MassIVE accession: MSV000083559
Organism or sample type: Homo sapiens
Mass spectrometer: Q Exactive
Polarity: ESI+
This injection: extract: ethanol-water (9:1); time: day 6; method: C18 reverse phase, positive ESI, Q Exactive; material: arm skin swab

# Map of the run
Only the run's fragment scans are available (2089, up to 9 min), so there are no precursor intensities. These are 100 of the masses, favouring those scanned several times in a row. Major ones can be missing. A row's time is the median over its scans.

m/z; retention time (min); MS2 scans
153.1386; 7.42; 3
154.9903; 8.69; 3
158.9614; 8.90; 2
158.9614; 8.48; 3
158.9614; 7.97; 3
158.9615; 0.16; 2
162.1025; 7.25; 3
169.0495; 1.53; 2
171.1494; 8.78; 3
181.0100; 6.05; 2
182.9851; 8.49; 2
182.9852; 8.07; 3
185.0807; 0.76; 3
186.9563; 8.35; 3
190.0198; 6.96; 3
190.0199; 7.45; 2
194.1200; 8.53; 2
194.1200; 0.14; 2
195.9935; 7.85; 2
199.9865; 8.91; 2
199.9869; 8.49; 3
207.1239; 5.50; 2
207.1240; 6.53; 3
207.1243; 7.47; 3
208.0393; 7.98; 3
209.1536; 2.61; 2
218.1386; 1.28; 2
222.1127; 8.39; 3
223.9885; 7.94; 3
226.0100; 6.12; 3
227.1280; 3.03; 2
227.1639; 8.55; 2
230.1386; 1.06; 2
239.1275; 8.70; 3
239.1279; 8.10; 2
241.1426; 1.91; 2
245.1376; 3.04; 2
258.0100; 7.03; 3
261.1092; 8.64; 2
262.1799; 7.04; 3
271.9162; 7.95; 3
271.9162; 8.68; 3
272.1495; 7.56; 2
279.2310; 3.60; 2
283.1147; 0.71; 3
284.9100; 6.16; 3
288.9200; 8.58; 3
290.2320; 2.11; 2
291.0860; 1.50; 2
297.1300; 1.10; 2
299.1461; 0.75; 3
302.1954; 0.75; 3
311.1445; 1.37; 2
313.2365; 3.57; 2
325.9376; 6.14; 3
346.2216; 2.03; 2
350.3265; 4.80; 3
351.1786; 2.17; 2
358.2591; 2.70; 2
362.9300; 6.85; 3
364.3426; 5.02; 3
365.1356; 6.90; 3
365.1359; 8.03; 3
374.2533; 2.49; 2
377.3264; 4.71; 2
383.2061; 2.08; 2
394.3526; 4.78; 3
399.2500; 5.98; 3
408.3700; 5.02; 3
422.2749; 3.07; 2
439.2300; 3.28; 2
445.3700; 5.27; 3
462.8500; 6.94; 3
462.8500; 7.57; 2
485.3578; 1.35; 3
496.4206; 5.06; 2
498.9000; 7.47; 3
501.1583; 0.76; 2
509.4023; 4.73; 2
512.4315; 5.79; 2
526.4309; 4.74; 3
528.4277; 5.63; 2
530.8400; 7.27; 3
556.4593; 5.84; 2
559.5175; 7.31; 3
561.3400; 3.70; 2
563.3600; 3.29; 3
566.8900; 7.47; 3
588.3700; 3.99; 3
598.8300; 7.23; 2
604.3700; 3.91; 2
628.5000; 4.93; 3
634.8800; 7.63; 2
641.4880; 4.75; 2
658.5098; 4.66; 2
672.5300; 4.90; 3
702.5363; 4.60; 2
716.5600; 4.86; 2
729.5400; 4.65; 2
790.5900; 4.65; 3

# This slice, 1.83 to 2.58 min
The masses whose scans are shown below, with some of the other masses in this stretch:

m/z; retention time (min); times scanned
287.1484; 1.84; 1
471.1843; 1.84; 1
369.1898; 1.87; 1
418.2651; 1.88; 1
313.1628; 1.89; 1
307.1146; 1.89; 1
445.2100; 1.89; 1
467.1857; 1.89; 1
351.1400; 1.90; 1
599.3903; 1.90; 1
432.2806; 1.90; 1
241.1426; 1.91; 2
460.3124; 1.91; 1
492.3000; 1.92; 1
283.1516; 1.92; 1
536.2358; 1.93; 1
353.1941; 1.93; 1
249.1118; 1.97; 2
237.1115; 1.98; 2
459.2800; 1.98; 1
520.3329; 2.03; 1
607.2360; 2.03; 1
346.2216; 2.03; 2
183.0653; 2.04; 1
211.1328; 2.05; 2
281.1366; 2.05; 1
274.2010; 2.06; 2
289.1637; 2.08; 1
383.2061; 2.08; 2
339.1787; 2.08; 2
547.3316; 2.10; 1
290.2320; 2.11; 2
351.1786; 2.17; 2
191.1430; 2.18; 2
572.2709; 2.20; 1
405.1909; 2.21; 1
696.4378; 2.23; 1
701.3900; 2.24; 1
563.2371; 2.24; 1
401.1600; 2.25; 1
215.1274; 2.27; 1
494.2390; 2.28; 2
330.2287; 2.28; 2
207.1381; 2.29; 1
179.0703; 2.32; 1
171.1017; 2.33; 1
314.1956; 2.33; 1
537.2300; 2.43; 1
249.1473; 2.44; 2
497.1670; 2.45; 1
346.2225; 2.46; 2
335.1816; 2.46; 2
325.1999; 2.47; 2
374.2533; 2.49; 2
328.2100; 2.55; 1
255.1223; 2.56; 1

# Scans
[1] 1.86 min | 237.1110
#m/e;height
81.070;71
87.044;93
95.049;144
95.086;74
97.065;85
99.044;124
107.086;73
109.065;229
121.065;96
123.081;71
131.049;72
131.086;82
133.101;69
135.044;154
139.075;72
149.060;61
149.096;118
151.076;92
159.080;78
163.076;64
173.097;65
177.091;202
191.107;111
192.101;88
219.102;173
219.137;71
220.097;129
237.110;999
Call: Losses from the precursor: CH2O2 to 191.107. Fragments with one fitting formula: 133.101 C10H13+, 131.086 C10H11+, 107.086 C8H11+, 95.086 C7H11+, 87.044 C4H7O2+, 81.070 C6H9+. No formula scored well. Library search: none.

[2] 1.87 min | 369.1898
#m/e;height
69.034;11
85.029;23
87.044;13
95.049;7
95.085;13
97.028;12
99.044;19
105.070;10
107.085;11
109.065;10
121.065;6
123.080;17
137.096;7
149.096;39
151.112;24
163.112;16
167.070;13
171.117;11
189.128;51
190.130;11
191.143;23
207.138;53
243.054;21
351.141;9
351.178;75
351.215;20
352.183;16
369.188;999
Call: Best ion formula, uncertain: C19H29O7+. A better scan would help confirm this. Confidence 0.90.
Fragment ions:
  369.188 C19H29O7+ (precursor)
  207.138 C13H19O2+
  191.143 C13H19O+
  189.128 C13H17O+
  171.117 C13H15+
  167.070 C9H11O3+
  163.112 C11H15O+
  151.112 C10H15O+
  149.096 C10H13O+
  137.096 C9H13O+
  121.065 C8H9O+
  109.065 C7H9O+
  107.085 C8H11+
  105.070 C8H9+
  99.044 C5H7O2+
  97.028 C5H5O2+
  95.085 C7H11+
  95.049 C6H7O+
  87.044 C4H7O2+
  85.029 C4H5O2+
  69.034 C4H5O+

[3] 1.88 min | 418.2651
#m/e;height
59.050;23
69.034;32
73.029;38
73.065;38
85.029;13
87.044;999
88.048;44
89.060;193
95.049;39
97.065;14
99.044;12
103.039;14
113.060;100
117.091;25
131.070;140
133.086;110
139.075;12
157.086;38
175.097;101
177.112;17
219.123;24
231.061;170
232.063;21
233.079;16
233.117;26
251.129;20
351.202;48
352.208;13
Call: Tentatively COC(O)COCCOCCOCCOCCOCCOCCOCCO or a related isomer (C17H36O10, [M+NH4]+). Confidence 0.50.
Chance of each structure for C17H36O10 [M+NH4]+:
  COC(O)COCCOCCOCCOCCOCCOCCOCCO: 17%
  none of these: 83%
Fragment ions:
  351.202 C16H31O8+
  175.097 C8H15O4+
  133.086 C6H13O3+
  131.070 C6H11O3+
  113.060 C6H9O2+
  89.060 C4H9O2+
  87.044 C4H7O2+

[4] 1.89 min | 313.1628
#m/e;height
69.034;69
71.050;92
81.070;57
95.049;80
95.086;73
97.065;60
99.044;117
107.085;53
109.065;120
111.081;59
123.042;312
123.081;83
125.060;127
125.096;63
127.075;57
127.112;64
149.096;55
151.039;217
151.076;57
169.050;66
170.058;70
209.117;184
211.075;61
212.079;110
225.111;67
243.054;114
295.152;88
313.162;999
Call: Likely formula C14H26O6 ([M+Na]+, ion C14H26NaO6+). Confidence 0.83.
Fragment ions:
  313.162 C14H26NaO6+ (precursor)
  295.152 C14H24NaO5+ (H2O lost)
  209.117 C12H17O3+
  170.058 C8H10O4+•
  169.050 C8H9O4+
  151.076 C9H11O2+
  151.039 C8H7O3+
  149.096 C10H13O+
  127.112 C8H15O+
  127.075 C7H11O2+
  125.060 C7H9O2+
  123.042 C5H8NaO2+
  111.081 C7H11O+
  109.065 C7H9O+
  107.085 C8H11+
  99.044 C5H7O2+
  97.065 C6H9O+
  95.086 C7H11+
  95.049 C6H7O+
  81.070 C6H9+
  71.050 C4H7O+
  69.034 C4H5O+

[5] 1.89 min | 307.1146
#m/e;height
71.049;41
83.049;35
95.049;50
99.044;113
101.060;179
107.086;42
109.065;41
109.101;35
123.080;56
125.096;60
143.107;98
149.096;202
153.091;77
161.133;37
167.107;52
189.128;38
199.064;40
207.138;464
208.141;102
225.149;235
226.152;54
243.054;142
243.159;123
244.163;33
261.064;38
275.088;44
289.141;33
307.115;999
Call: Fragments with one fitting formula: 109.101 C8H13+, 107.086 C8H11+, 83.049 C5H7O+, 71.049 C4H7O+. No formula scored well. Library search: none.

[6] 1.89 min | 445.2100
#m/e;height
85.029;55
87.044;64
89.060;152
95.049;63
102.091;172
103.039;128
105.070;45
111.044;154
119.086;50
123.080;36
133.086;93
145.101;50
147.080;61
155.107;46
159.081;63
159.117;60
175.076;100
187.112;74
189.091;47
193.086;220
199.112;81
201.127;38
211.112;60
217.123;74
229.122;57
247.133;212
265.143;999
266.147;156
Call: [M+H]+ of C21H32O10; probably dihydrophaseic acid 4-O-glucoside, CC(C=CC1(O)C2(C)COC1(C)CC(OC1OC(CO)C(O)C(O)C1O)C2)=CC(=O)O or a near isomer. Confidence 0.75.
Fragment ions:
  265.143 C15H21O4+
  247.133 C15H19O3+
  229.122 C15H17O2+
  217.123 C14H17O2+
  211.112 C15H15O+
  199.112 C14H15O+
  193.086 C11H13O3+
  189.091 C12H13O2+
  187.112 C13H15O+
  175.076 C11H11O2+
  159.117 C12H15+
  159.081 C11H11O+
  155.107 C9H15O2+
  147.080 C10H11O+
  145.101 C11H13+
  133.086 C6H13O3+
  119.086 C9H11+
  111.044 C6H7O2+
  105.070 C8H9+
  103.039 C4H7O3+
  95.049 C6H7O+
  89.060 C4H9O2+
  87.044 C4H7O2+
  85.029 C4H5O2+

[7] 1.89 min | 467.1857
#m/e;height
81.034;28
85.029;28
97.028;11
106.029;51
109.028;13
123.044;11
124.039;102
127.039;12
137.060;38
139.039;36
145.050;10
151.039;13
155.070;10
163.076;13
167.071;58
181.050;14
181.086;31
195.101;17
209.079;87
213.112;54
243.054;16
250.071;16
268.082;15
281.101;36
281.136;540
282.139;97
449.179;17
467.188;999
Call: Tentatively dihydrophaseic acid 4-O-glucoside, CC(C=CC1(O)C2(C)COC1(C)CC(OC1OC(CO)C(O)C(O)C1O)C2)=CC(=O)O or a related isomer (C21H32O10, [M+Na]+). Another ion of the same compound would help confirm this. Confidence 0.56.
Fragment ions:
  467.188 C21H32NaO10+ (precursor)
  281.136 C13H22NaO5+
  213.112 C11H17O4+
  209.079 C9H14NaO4+
  181.086 C10H13O3+
  167.071 C9H11O3+
  139.039 C7H7O3+
  137.060 C8H9O2+
  85.029 C4H5O2+
  81.034 C5H5O+

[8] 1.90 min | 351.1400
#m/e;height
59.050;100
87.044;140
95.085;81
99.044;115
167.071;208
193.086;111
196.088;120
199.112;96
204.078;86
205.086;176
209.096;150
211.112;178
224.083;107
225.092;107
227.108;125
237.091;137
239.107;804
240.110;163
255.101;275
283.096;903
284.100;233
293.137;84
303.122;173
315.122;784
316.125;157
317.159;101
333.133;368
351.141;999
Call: Fragments with one fitting formula: 95.085 C7H11+, 87.044 C4H7O2+, 59.050 C3H7O+. No formula scored well. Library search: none.

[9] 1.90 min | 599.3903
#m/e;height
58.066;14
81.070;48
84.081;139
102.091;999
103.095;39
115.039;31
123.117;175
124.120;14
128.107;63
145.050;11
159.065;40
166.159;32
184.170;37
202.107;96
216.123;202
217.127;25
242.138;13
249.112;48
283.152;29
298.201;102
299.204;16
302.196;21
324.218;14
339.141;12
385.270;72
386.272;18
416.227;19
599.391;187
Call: Fragments with one fitting formula: 123.117 C9H15+, 84.081 C5H10N+. Formula candidates: C31H55N2O9+, score 0.14. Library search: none.

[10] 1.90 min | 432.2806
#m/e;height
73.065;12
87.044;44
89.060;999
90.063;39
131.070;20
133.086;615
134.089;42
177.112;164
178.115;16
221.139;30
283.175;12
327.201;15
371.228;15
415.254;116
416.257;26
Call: Likely Nonaethylene glycol, OCCOCCOCCOCCOCCOCCOCCOCCOCCO (C18H38O10, [M+NH4]+). Confidence 0.88.
Chance of each structure for C18H38O10 [M+NH4]+:
  Nonaethylene glycol, OCCOCCOCCOCCOCCOCCOCCOCCOCCO: 88%
  none of these: 12%
Fragment ions:
  415.254 C18H39O10+ (NH3 lost)
  177.112 C8H17O4+ (piece *CCOCCOCCOCCO)
  133.086 C6H13O3+ (piece *CCOCCOCCO)
  89.060 C4H9O2+ (piece *CCOCCO)
  87.044 C4H7O2+

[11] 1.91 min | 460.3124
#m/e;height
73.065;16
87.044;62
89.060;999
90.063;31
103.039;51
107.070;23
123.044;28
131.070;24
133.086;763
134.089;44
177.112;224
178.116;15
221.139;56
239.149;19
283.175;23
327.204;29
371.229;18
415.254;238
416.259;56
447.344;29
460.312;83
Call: Tentatively PEG-10EO, CCOCCOCCOCCOCCOCCOCCOCCOCCOCCO (C20H42O10, [M+NH4]+). Confidence 0.55.
Chance of each structure for C20H42O10 [M+NH4]+:
  PEG-10EO, CCOCCOCCOCCOCCOCCOCCOCCOCCOCCO: 55%
  none of these: 45%
Fragment ions:
  460.312 C20H46NO10+ (precursor)
  415.254 C18H39O10+ (C2H7N lost)
  221.139 C10H21O5+
  177.112 C8H17O4+
  133.086 C6H13O3+
  103.039 C4H7O3+
  89.060 C4H9O2+
  87.044 C4H7O2+

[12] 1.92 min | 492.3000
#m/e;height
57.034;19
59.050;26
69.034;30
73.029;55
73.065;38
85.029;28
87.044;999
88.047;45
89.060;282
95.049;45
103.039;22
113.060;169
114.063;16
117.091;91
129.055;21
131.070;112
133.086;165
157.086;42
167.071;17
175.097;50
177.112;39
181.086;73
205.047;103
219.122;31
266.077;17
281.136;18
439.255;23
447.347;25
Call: Tentatively OCCOCCOCCOCCOCCOOCCOCCOCCOCCOCCO or a related isomer (C20H42O12, [M+NH4]+). Confidence 0.52.
Chance of each structure for C20H42O12 [M+NH4]+:
  OCCOCCOCCOCCOCCOOCCOCCOCCOCCOCCO: 20%
  none of these: 80%
Fragment ions:
  181.086 C10H13O3+
  175.097 C8H15O4+
  157.086 C8H13O3+
  133.086 C6H13O3+
  131.070 C6H11O3+
  117.091 C6H13O2+
  113.060 C6H9O2+
  95.049 C6H7O+
  89.060 C4H9O2+
  87.044 C4H7O2+
  73.029 C3H5O2+

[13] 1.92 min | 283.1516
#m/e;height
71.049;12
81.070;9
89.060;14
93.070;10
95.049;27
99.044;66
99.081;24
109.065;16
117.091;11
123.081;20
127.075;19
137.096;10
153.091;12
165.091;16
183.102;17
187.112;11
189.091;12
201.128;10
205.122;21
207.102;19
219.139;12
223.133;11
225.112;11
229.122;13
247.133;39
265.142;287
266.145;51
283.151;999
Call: Likely formula C13H24O5 ([M+Na]+, ion C13H24NaO5+). A better scan would help confirm this. Confidence 0.78.
Fragment ions:
  283.151 C13H24NaO5+ (precursor)
  265.142 C13H22NaO4+ (H2O lost)
  205.122 C13H17O2+
  183.102 C10H15O3+
  165.091 C10H13O2+
  153.091 C9H13O2+
  127.075 C7H11O2+
  109.065 C7H9O+
  99.081 C6H11O+
  99.044 C5H7O2+
  95.049 C6H7O+
  89.060 C4H9O2+
  71.049 C4H7O+

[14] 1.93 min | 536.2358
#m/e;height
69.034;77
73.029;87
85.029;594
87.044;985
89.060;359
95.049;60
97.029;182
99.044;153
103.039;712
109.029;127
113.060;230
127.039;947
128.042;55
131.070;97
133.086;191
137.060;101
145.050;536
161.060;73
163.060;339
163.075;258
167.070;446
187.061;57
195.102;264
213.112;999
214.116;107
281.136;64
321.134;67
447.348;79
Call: Likely formula C23H34O13 ([M+NH4]+, ion C23H38NO13+). Confidence 0.85.
Fragment ions:
  213.112 C11H17O4+
  195.102 C11H15O3+
  187.061 C8H11O5+
  167.070 C9H11O3+
  163.075 C10H11O2+
  163.060 C6H11O5+
  161.060 C10H9O2+
  145.050 C6H9O4+
  137.060 C8H9O2+
  133.086 C6H13O3+
  131.070 C6H11O3+
  127.039 C6H7O3+
  113.060 C6H9O2+
  109.029 C6H5O2+
  103.039 C4H7O3+
  99.044 C5H7O2+
  97.029 C5H5O2+
  95.049 C6H7O+
  89.060 C4H9O2+
  87.044 C4H7O2+
  85.029 C4H5O2+
  73.029 C3H5O2+
  69.034 C4H5O+

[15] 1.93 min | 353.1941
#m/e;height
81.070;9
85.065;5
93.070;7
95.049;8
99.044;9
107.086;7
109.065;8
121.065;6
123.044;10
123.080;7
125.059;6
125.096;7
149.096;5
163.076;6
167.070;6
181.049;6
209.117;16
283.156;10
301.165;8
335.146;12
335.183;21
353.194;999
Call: Best ion formula, uncertain: C17H30NaO6+. A better scan would help confirm this. Confidence 0.81.
Fragment ions:
  353.194 C17H30NaO6+ (precursor)
  335.183 C17H28NaO5+ (H2O lost)
  301.165 C15H25O6+ (C2H5Na lost)
  283.156 C15H23O5+
  209.117 C12H17O3+
  181.049 C9H9O4+
  167.070 C9H11O3+
  163.076 C10H11O2+
  149.096 C10H13O+
  125.059 C7H9O2+
  123.044 C7H7O2+
  121.065 C8H9O+
  109.065 C7H9O+
  107.086 C8H11+
  99.044 C5H7O2+
  95.049 C6H7O+
  93.070 C7H9+
  85.065 C5H9O+
  81.070 C6H9+

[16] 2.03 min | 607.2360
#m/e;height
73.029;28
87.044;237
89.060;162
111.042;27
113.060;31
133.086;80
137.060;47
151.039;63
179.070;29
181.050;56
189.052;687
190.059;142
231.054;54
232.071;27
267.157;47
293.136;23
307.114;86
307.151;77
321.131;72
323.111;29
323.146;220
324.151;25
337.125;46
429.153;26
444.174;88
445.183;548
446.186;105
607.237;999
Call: Likely formula C28H40O13 ([M+Na]+, ion C28H40NaO13+). Confidence 0.95.
Chance of each structure for C28H40O13 [M+Na]+:
  COc1cc(CC(CO)C(COC2OC(CO)C(O)C(O)C2O)Cc2cc(OC)c(O)c(OC)c2)cc(OC)c1O: 9%
  COc1cc(CC(CO)C(CO)Cc2cc(OC)c(OC3OC(CO)C(O)C(O)C3O)c(OC)c2)cc(OC)c1O: 8%
  COCC(Cc1cc(OC)c(O)c(OC)c1)C(COC1OC(CO)C(O)C(O)C1O)Cc1cc(O)c(O)c(OC)c1: 4%
  none of these: 79%
Fragment ions:
  607.237 C28H40NaO13+ (precursor)
  445.183 C22H30NaO8+
  444.174 C22H29NaO8+•
  337.125 C15H22NaO7+
  323.146 C15H24NaO6+
  321.131 C15H22NaO6+
  307.151 C15H24NaO5+
  307.114 C14H20NaO6+
  189.052 C9H10NaO3+
  181.050 C9H9O4+
  179.070 C10H11O3+
  151.039 C8H7O3+
  137.060 C8H9O2+
  133.086 C6H13O3+
  113.060 C6H9O2+
  89.060 C4H9O2+
  87.044 C4H7O2+
  73.029 C3H5O2+

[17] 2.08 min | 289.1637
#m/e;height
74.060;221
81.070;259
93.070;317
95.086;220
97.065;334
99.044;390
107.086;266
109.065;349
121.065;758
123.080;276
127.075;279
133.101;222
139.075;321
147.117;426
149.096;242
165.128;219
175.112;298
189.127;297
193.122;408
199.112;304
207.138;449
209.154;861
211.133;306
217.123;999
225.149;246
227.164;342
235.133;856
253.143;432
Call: Likely formula C14H24O6 ([M+H]+, ion C14H25O6+). Confidence 0.93.
Chance of each structure for C14H24O6 [M+H]+:
  3,10-dihydroxy-4,9-dimethyldodec-6-enedioic acid, CC(CC=CCC(C)C(O)CC(=O)O)C(O)CC(=O)O: 20%
  none of these: 80%
Fragment ions:
  253.143 C14H21O4+ (2 H2O lost)
  235.133 C14H19O3+ (3 H2O lost)
  227.164 C13H23O3+ (CH2O3 lost)
  225.149 C13H21O3+ (CH2O2 + H2O lost)
  217.123 C14H17O2+
  211.133 C12H19O3+ (C2H6O3 lost)
  209.154 C13H21O2+ (CH4O4 lost)
  207.138 C13H19O2+
  199.112 C14H15O+
  193.122 C12H17O2+
  189.127 C13H17O+
  175.112 C12H15O+
  165.128 C11H17O+
  149.096 C10H13O+
  147.117 C11H15+
  139.075 C8H11O2+
  133.101 C10H13+
  127.075 C7H11O2+
  121.065 C8H9O+
  109.065 C7H9O+
  107.086 C8H11+
  99.044 C5H7O2+
  97.065 C6H9O+
  95.086 C7H11+
  93.070 C7H9+
  81.070 C6H9+

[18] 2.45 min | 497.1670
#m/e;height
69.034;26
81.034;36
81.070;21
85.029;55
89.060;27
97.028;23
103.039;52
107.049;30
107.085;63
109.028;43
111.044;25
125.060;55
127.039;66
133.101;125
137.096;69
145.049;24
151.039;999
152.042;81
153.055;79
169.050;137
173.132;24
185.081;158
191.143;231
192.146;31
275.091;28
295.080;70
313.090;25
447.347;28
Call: Likely formula C23H28O12 ([M+H]+, ion C23H29O12+). Confidence 0.95.
Chance of each structure for C23H28O12 [M+H]+:
  COc1cc(C(=O)OCC2OC(Oc3cc(OC)c(OC)c(OC)c3)C(O)C(O)C2O)ccc1O: 52%
  none of these: 48%
Fragment ions:
  295.080 C14H15O7+
  191.143 C13H19O+
  185.081 C9H13O4+
  169.050 C8H9O4+
  153.055 C8H9O3+
  151.039 C8H7O3+
  137.096 C9H13O+
  133.101 C10H13+
  127.039 C6H7O3+
  125.060 C7H9O2+
  109.028 C6H5O2+
  107.085 C8H11+
  103.039 C4H7O3+
  85.029 C4H5O2+

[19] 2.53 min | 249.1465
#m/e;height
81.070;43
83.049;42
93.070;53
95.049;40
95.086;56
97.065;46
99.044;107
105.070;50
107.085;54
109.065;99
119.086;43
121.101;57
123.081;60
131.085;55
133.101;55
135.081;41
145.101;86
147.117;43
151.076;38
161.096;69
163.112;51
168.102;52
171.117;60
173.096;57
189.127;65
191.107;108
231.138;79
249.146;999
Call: Fragments with one fitting formula: 171.117 C13H15+, 131.085 C10H11+, 107.085 C8H11+, 95.086 C7H11+, 93.070 C7H9+, 83.049 C5H7O+, 81.070 C6H9+. No formula scored well. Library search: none.

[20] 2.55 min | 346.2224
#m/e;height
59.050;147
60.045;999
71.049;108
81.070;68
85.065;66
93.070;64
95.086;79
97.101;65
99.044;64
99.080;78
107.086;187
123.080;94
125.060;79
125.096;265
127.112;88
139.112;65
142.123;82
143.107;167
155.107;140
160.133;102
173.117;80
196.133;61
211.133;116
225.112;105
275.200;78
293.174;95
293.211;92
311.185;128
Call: Best ion formula, uncertain: C17H32NO6+. Confidence 0.81.
Fragment ions:
  311.185 C17H27O5+ (H2O + NH3 lost)
  293.174 C17H25O4+ (2 H2O + NH3 lost)
  211.133 C12H19O3+
  196.133 C11H18NO2+
  173.117 C9H17O3+
  160.133 C8H18NO2+
  155.107 C9H15O2+
  143.107 C8H15O2+
  139.112 C9H15O+
  127.112 C8H15O+
  125.060 C7H9O2+
  107.086 C8H11+
  99.080 C6H11O+
  99.044 C5H7O2+
  97.101 C7H13+
  95.086 C7H11+
  93.070 C7H9+
  85.065 C5H9O+
  81.070 C6H9+
  71.049 C4H7O+
  59.050 C3H7O+

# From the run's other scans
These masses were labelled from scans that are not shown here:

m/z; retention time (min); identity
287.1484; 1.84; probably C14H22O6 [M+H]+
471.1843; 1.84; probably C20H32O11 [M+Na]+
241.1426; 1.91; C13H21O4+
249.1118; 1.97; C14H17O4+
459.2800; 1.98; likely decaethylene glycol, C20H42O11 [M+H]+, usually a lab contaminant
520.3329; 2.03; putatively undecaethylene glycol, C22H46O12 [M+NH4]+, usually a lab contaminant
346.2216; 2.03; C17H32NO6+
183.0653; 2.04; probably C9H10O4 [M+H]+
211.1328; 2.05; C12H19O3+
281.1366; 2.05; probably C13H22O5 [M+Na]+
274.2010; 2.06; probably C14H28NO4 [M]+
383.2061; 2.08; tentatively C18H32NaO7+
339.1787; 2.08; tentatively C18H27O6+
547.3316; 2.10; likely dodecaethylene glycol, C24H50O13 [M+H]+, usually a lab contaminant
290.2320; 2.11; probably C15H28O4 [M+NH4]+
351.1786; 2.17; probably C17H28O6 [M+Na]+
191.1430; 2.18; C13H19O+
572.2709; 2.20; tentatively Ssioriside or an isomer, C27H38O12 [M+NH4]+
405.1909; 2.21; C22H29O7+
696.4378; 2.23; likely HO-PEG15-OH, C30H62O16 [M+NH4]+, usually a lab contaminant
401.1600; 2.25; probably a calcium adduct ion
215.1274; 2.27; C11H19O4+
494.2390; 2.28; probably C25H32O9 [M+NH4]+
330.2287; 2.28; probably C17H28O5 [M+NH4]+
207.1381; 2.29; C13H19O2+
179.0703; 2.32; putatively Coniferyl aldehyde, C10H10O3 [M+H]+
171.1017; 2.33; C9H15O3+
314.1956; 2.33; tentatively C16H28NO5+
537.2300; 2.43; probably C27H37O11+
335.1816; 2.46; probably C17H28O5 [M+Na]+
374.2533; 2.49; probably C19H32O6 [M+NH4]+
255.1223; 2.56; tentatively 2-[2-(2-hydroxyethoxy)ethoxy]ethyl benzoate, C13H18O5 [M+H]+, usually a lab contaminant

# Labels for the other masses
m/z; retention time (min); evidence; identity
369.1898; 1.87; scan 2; tentatively C19H29O7+
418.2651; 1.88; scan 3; tentatively COC(O)COCCOCCOCCOCCOCCOCCOCCO or an isomer, C17H36O10 [M+NH4]+, usually a lab contaminant
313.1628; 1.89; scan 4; probably C14H26O6 [M+Na]+
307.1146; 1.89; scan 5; unlabelled
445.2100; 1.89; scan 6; likely dihydrophaseic acid 4-O-glucoside or an isomer, C21H32O10 [M+H]+
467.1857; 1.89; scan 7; tentatively dihydrophaseic acid 4-O-glucoside or an isomer, C21H32O10 [M+Na]+
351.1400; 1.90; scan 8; unlabelled
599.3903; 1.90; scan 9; unlabelled
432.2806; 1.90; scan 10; likely Nonaethylene glycol, C18H38O10 [M+NH4]+, usually a lab contaminant
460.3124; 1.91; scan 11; tentatively PEG-10EO, C20H42O10 [M+NH4]+, usually a lab contaminant
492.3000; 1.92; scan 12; tentatively OCCOCCOCCOCCOCCOOCCOCCOCCOCCOCCO or an isomer, C20H42O12 [M+NH4]+, usually a lab contaminant
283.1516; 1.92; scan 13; probably C13H24O5 [M+Na]+
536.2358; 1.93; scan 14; probably C23H34O13 [M+NH4]+
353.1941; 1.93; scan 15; tentatively C17H30NaO6+
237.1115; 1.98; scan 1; unlabelled
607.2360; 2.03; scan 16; probably C28H40O13 [M+Na]+
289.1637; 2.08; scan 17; probably C14H24O6 [M+H]+
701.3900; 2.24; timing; probably [M+Na]+ of the molecule that gives 696.4378 (likely HO-PEG15-OH), usually a lab contaminant
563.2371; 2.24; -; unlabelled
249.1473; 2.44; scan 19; unlabelled
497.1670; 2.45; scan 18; probably C23H28O12 [M+H]+
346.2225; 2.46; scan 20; tentatively C17H32NO6+
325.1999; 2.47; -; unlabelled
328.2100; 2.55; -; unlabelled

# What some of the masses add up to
- At 2.23 min, 2 masses probably come from one molecule, likely HO-PEG15-OH (C30H62O16), usually a lab contaminant: 696.4378 [M+NH4]+ and 701.3900 [M+Na]+.